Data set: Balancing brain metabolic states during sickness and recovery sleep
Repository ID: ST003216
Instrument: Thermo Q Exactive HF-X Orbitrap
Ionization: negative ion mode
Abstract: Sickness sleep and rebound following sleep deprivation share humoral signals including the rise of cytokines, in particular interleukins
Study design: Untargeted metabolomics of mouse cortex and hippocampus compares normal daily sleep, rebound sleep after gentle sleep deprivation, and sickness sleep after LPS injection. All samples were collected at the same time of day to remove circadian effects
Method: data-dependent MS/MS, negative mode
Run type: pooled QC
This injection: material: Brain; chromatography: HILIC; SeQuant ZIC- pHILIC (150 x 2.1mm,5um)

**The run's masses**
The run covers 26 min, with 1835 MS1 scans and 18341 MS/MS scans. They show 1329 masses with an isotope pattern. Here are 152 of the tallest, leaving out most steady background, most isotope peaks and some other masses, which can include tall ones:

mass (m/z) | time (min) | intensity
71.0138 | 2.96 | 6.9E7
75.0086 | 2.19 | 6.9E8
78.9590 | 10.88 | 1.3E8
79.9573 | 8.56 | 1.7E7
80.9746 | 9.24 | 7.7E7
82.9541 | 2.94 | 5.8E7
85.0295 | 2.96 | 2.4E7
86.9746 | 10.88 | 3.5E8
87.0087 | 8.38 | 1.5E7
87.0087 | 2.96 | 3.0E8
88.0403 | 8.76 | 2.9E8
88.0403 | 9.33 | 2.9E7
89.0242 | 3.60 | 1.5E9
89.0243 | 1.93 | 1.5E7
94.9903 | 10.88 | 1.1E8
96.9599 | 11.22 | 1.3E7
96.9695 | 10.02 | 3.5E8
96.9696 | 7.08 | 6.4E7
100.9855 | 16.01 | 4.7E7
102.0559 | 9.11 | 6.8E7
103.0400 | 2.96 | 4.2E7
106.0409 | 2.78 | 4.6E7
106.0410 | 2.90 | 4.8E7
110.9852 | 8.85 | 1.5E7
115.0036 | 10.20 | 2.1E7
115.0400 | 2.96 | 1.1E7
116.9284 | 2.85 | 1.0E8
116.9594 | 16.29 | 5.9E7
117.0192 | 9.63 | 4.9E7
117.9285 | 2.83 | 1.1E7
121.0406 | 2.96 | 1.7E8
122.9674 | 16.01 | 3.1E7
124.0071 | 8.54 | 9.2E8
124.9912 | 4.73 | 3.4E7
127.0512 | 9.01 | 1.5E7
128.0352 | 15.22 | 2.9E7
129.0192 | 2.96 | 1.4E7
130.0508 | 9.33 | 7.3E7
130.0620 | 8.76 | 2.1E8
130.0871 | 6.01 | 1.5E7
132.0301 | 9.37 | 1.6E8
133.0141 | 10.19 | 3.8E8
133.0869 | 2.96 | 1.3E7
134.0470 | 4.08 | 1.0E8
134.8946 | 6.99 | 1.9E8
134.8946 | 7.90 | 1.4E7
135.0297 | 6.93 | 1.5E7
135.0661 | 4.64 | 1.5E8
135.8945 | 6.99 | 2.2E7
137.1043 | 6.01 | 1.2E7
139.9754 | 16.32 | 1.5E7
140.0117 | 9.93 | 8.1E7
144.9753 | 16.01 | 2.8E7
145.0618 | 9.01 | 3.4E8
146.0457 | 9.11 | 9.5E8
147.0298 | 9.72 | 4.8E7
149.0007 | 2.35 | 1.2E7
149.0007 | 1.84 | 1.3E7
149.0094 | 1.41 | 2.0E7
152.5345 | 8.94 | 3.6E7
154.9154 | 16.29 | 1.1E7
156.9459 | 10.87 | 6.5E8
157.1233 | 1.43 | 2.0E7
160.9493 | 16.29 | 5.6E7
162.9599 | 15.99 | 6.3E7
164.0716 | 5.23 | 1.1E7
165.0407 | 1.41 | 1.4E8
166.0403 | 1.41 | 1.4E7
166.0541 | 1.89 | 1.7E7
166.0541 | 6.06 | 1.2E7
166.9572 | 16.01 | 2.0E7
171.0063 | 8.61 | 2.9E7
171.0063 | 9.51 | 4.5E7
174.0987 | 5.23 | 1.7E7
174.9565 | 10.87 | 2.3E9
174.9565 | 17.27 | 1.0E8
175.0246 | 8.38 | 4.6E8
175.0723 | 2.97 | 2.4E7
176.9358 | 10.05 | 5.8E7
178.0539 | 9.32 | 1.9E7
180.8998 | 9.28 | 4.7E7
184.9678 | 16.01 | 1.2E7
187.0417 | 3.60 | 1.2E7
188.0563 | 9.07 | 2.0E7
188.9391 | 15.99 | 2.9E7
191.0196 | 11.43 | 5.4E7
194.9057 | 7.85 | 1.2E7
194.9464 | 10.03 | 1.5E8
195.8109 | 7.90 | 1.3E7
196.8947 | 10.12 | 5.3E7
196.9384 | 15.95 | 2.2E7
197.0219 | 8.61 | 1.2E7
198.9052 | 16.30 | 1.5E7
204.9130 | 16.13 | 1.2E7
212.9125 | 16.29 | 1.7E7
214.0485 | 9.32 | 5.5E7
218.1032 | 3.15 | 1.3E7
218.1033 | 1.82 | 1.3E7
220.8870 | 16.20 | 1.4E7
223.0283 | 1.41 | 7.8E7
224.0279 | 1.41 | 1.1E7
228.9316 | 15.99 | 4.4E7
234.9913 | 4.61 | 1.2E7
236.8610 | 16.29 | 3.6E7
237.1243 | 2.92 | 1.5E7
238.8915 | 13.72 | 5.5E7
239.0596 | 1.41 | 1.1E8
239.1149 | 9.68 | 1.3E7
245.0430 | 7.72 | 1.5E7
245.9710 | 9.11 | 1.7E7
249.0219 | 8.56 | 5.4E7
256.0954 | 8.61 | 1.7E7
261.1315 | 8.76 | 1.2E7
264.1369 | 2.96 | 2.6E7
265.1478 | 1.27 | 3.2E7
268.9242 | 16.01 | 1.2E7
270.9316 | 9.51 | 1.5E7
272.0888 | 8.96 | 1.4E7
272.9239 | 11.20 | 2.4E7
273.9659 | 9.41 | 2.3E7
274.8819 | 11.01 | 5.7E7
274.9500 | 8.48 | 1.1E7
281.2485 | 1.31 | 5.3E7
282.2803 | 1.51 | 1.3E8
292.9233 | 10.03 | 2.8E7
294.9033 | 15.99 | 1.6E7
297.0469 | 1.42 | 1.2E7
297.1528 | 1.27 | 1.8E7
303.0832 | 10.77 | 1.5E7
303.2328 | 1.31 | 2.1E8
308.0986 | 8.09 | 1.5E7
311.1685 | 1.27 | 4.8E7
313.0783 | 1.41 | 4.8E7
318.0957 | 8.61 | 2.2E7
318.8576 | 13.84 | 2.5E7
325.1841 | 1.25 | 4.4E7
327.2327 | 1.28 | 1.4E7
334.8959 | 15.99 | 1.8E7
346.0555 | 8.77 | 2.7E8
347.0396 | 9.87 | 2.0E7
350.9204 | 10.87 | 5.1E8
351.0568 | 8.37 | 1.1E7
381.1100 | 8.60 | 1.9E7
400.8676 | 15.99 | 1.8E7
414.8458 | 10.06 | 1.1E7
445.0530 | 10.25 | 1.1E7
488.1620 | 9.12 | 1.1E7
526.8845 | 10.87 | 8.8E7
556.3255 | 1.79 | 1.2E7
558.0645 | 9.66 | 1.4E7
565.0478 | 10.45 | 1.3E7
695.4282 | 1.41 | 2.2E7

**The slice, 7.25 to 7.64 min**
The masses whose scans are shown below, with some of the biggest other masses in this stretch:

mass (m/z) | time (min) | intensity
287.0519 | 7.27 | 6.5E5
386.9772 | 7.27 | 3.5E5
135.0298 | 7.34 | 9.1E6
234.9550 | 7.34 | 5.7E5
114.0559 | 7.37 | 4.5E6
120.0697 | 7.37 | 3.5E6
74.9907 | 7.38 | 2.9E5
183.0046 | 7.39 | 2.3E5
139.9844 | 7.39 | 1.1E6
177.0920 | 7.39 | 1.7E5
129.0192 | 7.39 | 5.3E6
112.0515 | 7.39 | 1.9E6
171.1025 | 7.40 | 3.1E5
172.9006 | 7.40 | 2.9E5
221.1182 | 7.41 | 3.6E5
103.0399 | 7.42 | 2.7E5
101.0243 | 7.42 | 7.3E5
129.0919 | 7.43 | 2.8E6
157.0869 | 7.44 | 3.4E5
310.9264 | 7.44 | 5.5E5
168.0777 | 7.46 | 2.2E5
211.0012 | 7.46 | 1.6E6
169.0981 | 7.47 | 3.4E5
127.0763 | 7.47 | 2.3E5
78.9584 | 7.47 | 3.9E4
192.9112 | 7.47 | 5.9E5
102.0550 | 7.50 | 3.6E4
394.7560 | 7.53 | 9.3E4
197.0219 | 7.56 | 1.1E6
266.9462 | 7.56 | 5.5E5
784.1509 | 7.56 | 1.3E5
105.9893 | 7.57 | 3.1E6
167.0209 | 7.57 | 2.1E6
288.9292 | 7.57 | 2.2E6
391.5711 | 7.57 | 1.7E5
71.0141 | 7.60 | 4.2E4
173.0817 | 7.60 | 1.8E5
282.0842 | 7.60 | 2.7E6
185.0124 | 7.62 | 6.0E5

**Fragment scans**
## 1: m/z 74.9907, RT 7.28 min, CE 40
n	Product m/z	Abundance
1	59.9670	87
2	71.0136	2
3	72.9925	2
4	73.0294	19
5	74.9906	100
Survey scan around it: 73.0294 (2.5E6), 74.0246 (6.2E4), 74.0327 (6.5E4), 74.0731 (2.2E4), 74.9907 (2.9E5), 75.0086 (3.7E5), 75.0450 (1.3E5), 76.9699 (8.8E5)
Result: C2H3OS-; most likely C2H4OS as [M-H]-. No structure assigned. The spectrum may be mixed.
Chance of each structure for C2H4OS [M-H]-:
- Thioacetic acid, CC(=O)S: 0.43
- none of these: 0.57

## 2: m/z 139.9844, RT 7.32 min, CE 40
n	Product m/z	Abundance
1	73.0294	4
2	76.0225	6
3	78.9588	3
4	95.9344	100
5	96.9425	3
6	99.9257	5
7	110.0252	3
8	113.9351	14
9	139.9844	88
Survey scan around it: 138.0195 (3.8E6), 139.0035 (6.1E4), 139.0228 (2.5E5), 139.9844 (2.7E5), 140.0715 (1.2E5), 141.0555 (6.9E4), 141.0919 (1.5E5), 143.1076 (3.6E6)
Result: C2H6NO2S2-; most likely C2H7NO2S2 as [M-H]-. No structure assigned.
Chance of each structure for C2H7NO2S2 [M-H]-:
- [hydroxysulfonothioyl(methyl)amino]methane, CN(C)S(=O)(O)=S: 0.51
- Thiotaurine, NCCS(=O)(O)=S: 0.12
- (hydroxysulfonothioylamino)ethane, CCNS(=O)(O)=S: 0.04
- none of these: 0.33
Peak assignments:
- 76.0225: C2H6NS- loss of O2S
- 139.9844: C2H6NO2S2- precursor

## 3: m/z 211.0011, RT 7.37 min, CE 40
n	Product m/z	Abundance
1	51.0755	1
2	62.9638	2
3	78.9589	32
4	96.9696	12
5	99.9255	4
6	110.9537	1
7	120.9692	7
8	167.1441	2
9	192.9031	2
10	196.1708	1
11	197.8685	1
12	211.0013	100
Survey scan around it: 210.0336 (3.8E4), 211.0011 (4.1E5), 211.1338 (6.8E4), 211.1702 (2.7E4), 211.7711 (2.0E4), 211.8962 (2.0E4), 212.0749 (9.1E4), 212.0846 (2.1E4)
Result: C5H8O7P-; most likely C5H9O7P as [M-H]-. No structure assigned.
Chance of each structure for C5H9O7P [M-H]-:
- O=P1(O)OC2OCC(O)C(O)C2O1: 0.21
- O=P1(O)OC2OC(CO)C(O)C2O1: 0.14
- none of these: 0.65
Peak assignments:
- 78.9589: O3P-
- 96.9696: H2O4P-
- 120.9692: C2H2O4P- loss of C3H6O3
- 211.0013: C5H8O7P- precursor

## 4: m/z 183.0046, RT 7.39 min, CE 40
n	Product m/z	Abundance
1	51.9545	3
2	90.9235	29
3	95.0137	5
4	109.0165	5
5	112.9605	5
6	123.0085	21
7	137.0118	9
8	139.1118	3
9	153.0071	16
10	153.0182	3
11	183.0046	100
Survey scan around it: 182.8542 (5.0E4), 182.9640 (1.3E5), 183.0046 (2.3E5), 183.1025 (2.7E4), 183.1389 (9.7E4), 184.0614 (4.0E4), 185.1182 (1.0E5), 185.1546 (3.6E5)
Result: C6H3N2O5-; most likely C6H4N2O5 as [M-H]-. No structure assigned. The spectrum may be mixed.

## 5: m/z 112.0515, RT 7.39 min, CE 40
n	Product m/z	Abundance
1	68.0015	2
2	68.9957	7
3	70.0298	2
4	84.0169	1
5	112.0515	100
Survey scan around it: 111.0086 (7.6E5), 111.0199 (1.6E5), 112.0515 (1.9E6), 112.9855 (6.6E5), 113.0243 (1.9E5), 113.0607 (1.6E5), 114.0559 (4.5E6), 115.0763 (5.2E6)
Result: Ion formula C4H6N3O-; adduct and structure open.

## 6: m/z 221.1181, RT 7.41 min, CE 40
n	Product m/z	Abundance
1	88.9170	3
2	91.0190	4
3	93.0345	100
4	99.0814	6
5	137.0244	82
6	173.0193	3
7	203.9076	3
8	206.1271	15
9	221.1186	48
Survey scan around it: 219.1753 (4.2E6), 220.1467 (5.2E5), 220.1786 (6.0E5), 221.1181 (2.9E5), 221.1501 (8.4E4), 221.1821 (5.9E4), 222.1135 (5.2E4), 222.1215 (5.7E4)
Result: Tentatively Hexyl salicylate, CCCCCCOC(=O)c1ccccc1O or a related isomer (C13H18O3, [M-H]-). Likely class: Benzene and substituted derivatives.
Chance of each structure for C13H18O3 [M-H]-:
- Hexyl salicylate, CCCCCCOC(=O)c1ccccc1O: 0.39
- none of these: 0.61
Peak assignments:
- 93.0345: C6H5O-
- 99.0814: C6H11O-
- 137.0244: C7H5O3- loss of C6H12
- 221.1186: C13H17O3- precursor

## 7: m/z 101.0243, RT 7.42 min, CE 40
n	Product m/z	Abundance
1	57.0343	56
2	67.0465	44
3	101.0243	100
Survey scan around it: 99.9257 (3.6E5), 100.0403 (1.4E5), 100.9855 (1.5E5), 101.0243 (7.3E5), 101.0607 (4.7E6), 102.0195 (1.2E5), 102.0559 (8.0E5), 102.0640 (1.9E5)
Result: Ion formula C4H5O3-; adduct and structure open. This scan alone may not settle the call. The spectrum may be mixed.
Peak assignments:
- 57.0343: C3H5O- loss of CO2
- 101.0243: C4H5O3- precursor

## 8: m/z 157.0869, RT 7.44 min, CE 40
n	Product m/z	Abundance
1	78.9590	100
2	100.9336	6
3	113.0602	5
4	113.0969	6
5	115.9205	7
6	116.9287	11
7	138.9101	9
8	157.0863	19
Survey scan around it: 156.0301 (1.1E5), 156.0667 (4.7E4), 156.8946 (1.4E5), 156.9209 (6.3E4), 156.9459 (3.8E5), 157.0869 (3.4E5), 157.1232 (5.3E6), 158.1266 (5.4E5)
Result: Likely inorganic or metal-containing ion. The spectrum may be mixed.

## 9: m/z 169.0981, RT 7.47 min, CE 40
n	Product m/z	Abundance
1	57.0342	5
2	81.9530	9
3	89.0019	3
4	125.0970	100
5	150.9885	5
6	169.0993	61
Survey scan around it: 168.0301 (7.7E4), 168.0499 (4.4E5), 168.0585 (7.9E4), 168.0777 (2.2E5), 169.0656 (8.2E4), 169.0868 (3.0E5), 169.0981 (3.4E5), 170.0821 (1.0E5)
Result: Tentative composition C8H13N2O2-. The spectrum may be mixed.

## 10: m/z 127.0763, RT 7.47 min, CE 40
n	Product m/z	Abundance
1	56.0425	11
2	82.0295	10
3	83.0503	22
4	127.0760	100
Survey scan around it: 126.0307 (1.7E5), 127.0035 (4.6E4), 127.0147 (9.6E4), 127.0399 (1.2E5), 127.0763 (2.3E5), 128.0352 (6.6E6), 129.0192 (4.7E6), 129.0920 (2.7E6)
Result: C7H11O2-; most likely C7H12O2 as [M-H]-. No structure assigned. The spectrum may be mixed.
Chance of each structure for C7H12O2 [M-H]-:
- 2-heptenoic acid, CCCCC=CC(=O)O: 0.18
- Cyclohexanecarboxylic acid, O=C(O)C1CCCCC1: 0.14
- 3-Methyl-2-hexenoic acid, CCCC(C)=CC(=O)O: 0.06
- none of these: 0.62
Peak assignments:
- 83.0503: C5H7O- loss of C2H4O
- 127.0760: C7H11O2- precursor

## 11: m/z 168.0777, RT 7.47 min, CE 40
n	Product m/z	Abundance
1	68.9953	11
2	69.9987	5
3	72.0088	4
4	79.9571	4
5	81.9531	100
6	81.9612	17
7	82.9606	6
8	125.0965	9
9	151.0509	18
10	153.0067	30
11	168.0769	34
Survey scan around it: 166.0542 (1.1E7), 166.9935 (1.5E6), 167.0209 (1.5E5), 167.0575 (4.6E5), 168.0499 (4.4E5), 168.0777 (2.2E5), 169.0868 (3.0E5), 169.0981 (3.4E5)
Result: Tentative composition C7H10N3O2-. The spectrum may be mixed.

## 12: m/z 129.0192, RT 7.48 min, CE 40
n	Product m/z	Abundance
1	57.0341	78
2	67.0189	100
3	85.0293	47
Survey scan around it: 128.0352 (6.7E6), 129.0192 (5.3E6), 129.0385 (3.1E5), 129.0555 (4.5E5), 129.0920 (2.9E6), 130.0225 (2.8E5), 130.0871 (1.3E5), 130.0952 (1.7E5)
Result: Ion formula C5H5O4-; adduct and structure open.
Peak assignments:
- 57.0341: C3H5O- loss of C2O3
- 67.0189: C4H3O- loss of CH2O3
- 85.0293: C4H5O2- loss of CO2

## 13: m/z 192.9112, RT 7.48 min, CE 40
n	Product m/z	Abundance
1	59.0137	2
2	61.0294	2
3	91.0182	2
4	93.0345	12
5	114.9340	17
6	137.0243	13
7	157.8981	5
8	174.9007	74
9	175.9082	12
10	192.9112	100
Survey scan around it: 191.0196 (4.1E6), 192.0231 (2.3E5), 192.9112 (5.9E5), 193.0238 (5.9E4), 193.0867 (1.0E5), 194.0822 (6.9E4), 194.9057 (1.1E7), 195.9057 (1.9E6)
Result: Likely inorganic or metal-containing ion.

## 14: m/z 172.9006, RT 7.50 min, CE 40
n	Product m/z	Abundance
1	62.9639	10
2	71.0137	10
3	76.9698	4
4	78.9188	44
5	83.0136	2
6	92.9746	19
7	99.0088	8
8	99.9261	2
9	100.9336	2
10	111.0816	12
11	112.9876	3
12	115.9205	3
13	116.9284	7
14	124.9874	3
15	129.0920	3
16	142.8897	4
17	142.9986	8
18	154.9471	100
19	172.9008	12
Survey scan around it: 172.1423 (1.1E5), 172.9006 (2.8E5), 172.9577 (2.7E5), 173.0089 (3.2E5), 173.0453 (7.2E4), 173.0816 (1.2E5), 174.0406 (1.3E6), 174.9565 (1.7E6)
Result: No annotation. The spectrum may be mixed.

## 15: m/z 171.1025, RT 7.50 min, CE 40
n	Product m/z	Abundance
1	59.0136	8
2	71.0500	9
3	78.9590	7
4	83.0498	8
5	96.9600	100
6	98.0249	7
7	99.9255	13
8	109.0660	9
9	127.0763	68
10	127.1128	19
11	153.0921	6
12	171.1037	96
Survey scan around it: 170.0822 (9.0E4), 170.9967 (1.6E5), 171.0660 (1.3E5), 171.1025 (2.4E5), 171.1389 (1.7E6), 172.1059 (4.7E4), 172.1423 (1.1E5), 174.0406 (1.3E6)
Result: Tentative composition C9H15O3-. The spectrum may be mixed.

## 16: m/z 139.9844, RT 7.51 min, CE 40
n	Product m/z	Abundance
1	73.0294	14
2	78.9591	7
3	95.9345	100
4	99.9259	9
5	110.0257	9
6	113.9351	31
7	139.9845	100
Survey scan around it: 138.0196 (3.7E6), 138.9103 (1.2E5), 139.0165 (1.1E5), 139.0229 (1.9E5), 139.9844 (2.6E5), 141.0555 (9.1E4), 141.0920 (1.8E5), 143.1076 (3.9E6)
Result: C2H6NO2S2-; most likely C2H7NO2S2 as [M-H]-. No structure assigned.
Chance of each structure for C2H7NO2S2 [M-H]-:
- Thiotaurine, NCCS(=O)(O)=S: 0.46
- [hydroxysulfonothioyl(methyl)amino]methane, CN(C)S(=O)(O)=S: 0.16
- none of these: 0.38

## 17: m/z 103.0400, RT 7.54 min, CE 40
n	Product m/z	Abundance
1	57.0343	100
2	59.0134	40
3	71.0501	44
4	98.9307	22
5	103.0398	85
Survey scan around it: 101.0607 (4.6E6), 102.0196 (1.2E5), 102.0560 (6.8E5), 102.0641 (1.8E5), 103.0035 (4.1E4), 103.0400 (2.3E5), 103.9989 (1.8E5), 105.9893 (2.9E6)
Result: Ion formula C4H7O3-; adduct and structure open.
Peak assignments:
- 57.0343: C3H5O- loss of CH2O2
- 59.0134: C2H3O2- loss of C2H4O
- 103.0398: C4H7O3- precursor

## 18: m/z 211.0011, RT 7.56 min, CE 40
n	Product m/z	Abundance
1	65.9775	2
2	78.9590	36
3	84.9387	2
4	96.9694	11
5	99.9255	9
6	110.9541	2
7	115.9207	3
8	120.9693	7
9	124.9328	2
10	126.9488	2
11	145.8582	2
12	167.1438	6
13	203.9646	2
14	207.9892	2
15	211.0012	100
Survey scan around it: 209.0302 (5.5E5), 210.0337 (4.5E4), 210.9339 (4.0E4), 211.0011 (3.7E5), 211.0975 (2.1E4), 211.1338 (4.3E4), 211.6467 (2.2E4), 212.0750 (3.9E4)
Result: C5H8O7P-; most likely C5H9O7P as [M-H]-. No structure assigned.
Chance of each structure for C5H9O7P [M-H]-:
- O=P1(O)OC2OCC(O)C(O)C2O1: 0.21
- O=P1(O)OC2OC(CO)C(O)C2O1: 0.14
- none of these: 0.65
Peak assignments:
- 78.9590: O3P-
- 96.9694: H2O4P-
- 120.9693: C2H2O4P- loss of C3H6O3
- 211.0012: C5H8O7P- precursor

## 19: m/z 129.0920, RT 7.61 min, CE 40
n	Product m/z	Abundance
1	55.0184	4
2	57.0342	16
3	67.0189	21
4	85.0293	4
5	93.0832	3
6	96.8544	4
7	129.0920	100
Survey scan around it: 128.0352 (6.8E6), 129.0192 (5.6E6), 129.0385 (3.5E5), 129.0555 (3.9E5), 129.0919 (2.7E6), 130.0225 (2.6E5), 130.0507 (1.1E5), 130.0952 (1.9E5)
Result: C7H13O2-; most likely C7H14O2 as [M-H]-. No structure assigned.
Peak assignments:
- 55.0184: C3H3O- loss of C4H10O
- 57.0342: C3H5O- loss of C4H8O
- 67.0189: C4H3O-
- 85.0293: C4H5O2- loss of C3H8
- 129.0920: C7H13O2- precursor

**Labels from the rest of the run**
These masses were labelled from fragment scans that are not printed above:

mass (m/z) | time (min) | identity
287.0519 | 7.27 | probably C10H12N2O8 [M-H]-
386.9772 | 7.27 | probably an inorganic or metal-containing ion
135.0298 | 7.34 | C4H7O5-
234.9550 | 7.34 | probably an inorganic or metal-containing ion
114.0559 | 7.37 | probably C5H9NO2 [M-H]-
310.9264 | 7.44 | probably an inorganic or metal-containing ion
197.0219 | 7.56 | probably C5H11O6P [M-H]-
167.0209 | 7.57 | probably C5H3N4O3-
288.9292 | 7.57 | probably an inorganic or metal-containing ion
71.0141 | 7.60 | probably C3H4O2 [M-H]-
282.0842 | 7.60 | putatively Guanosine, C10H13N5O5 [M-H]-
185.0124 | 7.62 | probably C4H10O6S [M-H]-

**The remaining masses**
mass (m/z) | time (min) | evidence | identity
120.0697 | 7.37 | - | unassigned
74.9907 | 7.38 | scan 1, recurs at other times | probably C2H4OS [M-H]- (the spectrum may be mixed) (perhaps background, or a peak's tail)
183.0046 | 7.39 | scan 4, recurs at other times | probably C6H4N2O5 [M-H]- (the spectrum may be mixed) (perhaps background, or a peak's tail)
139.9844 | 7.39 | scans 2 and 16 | probably C2H7NO2S2 [M-H]-
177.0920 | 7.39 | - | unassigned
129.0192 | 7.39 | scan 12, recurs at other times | C5H5O4- (perhaps background, or a peak's tail)
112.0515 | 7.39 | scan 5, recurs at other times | probably C4H6N3O- (perhaps background, or a peak's tail)
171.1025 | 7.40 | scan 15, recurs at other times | tentatively C9H15O3- (the spectrum may be mixed) (perhaps background, or a peak's tail)
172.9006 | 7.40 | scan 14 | unassigned
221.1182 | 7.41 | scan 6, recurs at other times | tentatively Hexyl salicylate or an isomer, C13H18O3 [M-H]- (perhaps background, or a peak's tail)
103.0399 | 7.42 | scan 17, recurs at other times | C4H7O3- (perhaps background, or a peak's tail)
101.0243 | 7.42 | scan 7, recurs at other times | probably C4H5O3- (the spectrum may be mixed) (perhaps background, or a peak's tail)
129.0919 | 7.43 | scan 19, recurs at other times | probably C7H14O2 [M-H]- (perhaps background, or a peak's tail)
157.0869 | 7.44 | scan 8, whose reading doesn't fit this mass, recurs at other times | unassigned (perhaps background, or a peak's tail)
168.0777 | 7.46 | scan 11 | tentatively C7H10N3O2- (the spectrum may be mixed)
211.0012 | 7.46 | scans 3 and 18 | probably C5H9O7P [M-H]-
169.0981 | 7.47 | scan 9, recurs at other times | tentatively C8H13N2O2- (the spectrum may be mixed) (perhaps background, or a peak's tail)
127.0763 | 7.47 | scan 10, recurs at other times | probably C7H12O2 [M-H]- (the spectrum may be mixed) (perhaps background, or a peak's tail)
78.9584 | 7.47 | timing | probably an in-source fragment of the molecule that gives 211.0012 (C5H9O7P)
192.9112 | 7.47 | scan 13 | probably an inorganic or metal-containing ion
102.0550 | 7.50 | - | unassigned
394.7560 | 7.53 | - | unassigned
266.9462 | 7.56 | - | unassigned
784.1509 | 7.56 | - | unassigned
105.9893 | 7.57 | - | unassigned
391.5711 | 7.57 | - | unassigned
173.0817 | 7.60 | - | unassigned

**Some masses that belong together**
- At 7.46 min, 2 masses probably come from one molecule, C5H9O7P: 211.0012 [M-H]- and 78.9584 fragment.